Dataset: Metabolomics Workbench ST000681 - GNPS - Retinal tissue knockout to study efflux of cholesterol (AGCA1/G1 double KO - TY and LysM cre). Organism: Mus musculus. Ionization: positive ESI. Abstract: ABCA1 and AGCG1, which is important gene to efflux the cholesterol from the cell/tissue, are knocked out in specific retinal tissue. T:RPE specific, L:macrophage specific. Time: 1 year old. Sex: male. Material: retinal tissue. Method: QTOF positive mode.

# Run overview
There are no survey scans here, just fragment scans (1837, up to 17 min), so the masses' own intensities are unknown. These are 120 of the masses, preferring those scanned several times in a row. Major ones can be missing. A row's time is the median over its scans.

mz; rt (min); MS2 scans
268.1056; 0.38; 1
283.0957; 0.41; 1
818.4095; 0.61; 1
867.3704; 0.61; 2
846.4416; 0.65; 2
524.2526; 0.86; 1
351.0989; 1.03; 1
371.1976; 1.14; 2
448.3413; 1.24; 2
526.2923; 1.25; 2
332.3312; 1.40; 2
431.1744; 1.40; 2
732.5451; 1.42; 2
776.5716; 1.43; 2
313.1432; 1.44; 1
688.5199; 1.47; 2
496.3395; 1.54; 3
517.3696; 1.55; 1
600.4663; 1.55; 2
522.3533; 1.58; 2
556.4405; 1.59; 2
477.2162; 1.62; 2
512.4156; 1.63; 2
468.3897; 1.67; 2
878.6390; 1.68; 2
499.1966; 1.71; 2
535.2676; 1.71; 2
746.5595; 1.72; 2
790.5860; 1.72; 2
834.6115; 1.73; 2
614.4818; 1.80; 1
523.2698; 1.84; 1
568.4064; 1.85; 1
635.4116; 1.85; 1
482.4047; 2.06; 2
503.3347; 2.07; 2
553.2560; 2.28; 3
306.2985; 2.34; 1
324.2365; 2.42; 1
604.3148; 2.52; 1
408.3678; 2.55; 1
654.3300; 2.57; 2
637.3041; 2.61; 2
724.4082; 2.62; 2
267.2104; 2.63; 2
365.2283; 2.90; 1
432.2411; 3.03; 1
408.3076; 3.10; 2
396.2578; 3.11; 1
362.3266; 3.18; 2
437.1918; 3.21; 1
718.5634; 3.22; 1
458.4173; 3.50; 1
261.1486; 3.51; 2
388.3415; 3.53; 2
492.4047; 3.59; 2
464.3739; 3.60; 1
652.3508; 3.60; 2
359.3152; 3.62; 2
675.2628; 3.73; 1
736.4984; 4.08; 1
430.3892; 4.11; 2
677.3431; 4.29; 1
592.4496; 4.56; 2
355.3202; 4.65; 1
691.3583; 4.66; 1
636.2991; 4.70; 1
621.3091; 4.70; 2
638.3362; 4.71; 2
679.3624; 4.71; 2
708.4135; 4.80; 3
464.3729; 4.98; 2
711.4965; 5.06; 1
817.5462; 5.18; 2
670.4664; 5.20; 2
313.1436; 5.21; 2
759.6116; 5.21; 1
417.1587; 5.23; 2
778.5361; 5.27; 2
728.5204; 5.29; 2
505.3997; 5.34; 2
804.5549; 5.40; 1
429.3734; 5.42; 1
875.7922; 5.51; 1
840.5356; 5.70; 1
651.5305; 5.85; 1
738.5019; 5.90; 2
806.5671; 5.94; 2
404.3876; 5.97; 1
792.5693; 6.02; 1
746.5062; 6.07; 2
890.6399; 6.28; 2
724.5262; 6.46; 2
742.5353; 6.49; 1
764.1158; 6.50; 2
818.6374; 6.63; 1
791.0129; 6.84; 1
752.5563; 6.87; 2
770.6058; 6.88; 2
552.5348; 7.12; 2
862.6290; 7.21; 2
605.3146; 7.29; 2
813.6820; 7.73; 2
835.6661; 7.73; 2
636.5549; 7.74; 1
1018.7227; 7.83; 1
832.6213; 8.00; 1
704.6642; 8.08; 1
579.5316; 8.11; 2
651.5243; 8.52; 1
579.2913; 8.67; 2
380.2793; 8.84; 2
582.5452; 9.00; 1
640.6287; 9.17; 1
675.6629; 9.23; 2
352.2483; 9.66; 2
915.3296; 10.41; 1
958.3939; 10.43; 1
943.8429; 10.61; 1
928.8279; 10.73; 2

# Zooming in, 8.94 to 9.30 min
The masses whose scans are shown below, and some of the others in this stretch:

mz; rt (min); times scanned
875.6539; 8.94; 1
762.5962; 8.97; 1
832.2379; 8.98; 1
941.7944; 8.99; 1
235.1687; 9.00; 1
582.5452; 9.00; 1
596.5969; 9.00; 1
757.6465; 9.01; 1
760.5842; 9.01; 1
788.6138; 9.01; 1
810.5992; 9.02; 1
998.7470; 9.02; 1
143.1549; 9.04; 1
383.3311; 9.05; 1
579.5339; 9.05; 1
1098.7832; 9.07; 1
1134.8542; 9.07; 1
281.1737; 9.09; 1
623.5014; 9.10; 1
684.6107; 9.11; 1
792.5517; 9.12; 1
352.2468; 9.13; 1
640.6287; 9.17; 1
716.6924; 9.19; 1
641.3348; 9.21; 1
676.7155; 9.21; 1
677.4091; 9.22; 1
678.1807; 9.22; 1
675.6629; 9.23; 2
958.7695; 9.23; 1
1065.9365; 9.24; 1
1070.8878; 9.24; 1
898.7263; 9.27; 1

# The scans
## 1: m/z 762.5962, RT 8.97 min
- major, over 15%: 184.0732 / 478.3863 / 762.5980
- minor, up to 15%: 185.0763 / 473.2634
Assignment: Lipid: PC 34:0 (C42H84NO8P, [M+H]+). Sum composition; the individual chains are not resolved.
Annotated peaks: 184.0732 C5H15NO4P+ | 762.5980 precursor

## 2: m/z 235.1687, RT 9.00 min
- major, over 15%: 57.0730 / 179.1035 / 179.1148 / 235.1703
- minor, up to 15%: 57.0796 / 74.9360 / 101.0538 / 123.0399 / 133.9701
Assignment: Best ion formula, uncertain: C15H23O2+.

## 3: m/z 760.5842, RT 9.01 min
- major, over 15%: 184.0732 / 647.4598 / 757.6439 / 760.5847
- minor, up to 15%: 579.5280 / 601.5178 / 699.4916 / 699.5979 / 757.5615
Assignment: Best ion formula, uncertain: C42H83NO8P+.

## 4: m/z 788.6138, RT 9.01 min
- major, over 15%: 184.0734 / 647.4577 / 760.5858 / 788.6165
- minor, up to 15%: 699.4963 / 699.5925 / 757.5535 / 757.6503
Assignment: Likely formula C44H86NO8P ([M+H]+, ion C44H87NO8P+). Likely class: Glycerophospholipids.
Annotated peaks: 184.0734 C5H15NO4P+ | 760.5858 C42H83NO8P+ (loss of C2H4) | 788.6165 precursor

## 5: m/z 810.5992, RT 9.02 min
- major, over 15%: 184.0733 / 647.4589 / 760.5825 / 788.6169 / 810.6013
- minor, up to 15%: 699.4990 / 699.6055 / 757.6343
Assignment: Appears at about the same time as scan 4, and the two masses fit one molecule, C44H86NO8P, as [M+H]+ there and [M+Na]+ here. Going by this scan only: The ion is C46H85NO8P+.

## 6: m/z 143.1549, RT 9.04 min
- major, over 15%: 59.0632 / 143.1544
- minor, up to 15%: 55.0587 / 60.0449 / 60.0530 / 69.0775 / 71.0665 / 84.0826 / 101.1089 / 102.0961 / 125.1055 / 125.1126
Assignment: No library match. No formula scored well. Precursor loses C3H6 to 101.1089, C3H9N to 84.0826.

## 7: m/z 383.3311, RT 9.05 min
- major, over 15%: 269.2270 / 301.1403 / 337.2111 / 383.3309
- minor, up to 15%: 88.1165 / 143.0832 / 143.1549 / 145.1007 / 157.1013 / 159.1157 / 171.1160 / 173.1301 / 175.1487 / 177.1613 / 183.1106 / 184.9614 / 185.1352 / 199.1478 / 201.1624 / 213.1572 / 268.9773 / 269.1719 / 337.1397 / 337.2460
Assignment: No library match. No formula scored well. Fragments with one fitting formula: 157.1013 C12H13+, 143.1549 C8H19N2+.

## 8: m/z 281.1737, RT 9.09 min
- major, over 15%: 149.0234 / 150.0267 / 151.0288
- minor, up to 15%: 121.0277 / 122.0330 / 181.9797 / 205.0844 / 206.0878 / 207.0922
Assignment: Best ion formula, uncertain: C16H25O4+. The call may need more than this one scan. Some main peaks are unassigned, so the spectrum may be mixed.

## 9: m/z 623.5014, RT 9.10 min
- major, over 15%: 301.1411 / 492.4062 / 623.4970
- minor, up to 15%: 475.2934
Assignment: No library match. Candidate ion formulas, none certain: C34H72O7P+, score 0.19.

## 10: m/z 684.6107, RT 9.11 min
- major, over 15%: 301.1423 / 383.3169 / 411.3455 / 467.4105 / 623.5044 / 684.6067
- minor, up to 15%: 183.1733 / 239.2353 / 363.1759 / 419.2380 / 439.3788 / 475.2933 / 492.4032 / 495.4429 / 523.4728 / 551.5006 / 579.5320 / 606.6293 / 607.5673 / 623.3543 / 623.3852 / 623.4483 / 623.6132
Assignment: triacylglycerol; TG 38:0; C41H78O6; [M+NH4]+.
Annotated peaks: 383.3169 C23H43O4+ | 411.3455 C25H47O4+ | 439.3788 C27H51O4+ | 467.4105 C29H55O4+ | 495.4429 C31H59O4+ (loss of C10H23NO2) | 523.4728 C33H63O4+ (loss of C8H19NO2) | 551.5006 C35H67O4+ (loss of C6H15NO2) | 579.5320 C37H71O4+ (loss of C4H11NO2) | 607.5673 C39H75O4+ (loss of C2H7NO2)

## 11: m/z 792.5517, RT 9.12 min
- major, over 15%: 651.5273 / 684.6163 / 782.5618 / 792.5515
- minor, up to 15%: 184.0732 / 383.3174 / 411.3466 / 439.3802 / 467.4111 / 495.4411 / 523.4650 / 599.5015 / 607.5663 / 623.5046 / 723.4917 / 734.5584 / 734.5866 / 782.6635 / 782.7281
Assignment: Best ion formula, uncertain: C45H79NO8P+.

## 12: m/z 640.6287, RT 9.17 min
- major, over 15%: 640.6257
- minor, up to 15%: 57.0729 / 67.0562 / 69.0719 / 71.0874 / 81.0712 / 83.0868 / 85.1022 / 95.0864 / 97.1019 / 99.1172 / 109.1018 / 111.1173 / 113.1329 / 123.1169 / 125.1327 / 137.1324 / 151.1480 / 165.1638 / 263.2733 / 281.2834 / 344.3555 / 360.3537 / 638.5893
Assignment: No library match. No formula scored well. Fragments with one fitting formula: 165.1638 C12H21+, 151.1480 C11H19+, 137.1324 C10H17+, 125.1327 C9H17+, 123.1169 C9H15+, 113.1329 C8H17+, 111.1173 C8H15+, 109.1018 C8H13+, 99.1172 C7H15+, 97.1019 C7H13+, 95.0864 C7H11+, 85.1022 C6H13+, 83.0868 C6H11+, 81.0712 C6H9+.

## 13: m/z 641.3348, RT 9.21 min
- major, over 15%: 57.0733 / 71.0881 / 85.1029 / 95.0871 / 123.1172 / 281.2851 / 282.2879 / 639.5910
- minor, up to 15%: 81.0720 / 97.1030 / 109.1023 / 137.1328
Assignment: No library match. No formula scored well. Fragments with one fitting formula: 137.1328 C10H17+, 123.1172 C9H15+, 109.1023 C8H13+.

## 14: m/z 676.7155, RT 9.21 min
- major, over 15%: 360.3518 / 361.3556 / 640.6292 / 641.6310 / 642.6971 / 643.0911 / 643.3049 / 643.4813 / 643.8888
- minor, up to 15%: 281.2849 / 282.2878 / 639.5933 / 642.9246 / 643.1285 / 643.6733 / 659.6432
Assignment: Likely inorganic or metal-containing ion.

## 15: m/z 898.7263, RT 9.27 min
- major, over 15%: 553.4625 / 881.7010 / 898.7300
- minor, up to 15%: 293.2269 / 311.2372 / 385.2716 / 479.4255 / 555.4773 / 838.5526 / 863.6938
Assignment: Best ion formula, uncertain: C59H96NO5+.
Annotated peaks: 293.2269 C22H29+ | 311.2372 C22H31O+ | 479.4255 C34H55O+ | 553.4625 C37H61O3+ | 863.6938 C59H91O4+ (loss of H2O + NH3) | 881.7010 C59H93O5+ (loss of NH3) | 898.7300 precursor

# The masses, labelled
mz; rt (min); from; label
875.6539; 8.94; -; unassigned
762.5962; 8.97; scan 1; PC 34:0, C42H84NO8P [M+H]+
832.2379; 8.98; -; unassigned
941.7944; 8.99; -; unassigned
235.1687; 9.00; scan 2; tentatively C15H23O2+
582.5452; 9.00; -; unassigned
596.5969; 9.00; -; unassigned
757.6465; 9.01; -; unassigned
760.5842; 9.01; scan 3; tentatively C42H83NO8P+
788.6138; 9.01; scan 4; probably C44H86NO8P [M+H]+
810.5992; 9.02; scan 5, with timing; probably C46H85NO8P+, though it may just be [M+Na]+ of the molecule that gives 788.6138 (C44H86NO8P)
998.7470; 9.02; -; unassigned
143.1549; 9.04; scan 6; unassigned
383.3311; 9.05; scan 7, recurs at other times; unassigned (perhaps background, or a peak's tail)
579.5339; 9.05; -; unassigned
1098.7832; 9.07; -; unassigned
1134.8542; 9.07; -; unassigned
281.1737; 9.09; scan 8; tentatively C16H25O4+ (the spectrum may be mixed)
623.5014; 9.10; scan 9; unassigned
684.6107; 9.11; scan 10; TG 38:0, C41H78O6 [M+NH4]+
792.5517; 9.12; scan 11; tentatively C45H79NO8P+
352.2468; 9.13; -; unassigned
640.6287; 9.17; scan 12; unassigned
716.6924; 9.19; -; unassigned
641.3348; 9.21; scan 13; unassigned
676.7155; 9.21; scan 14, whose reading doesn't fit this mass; unassigned
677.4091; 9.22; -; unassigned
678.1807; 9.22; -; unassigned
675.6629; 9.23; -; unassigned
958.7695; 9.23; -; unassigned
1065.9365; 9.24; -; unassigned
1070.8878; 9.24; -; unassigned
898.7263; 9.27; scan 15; tentatively C59H96NO5+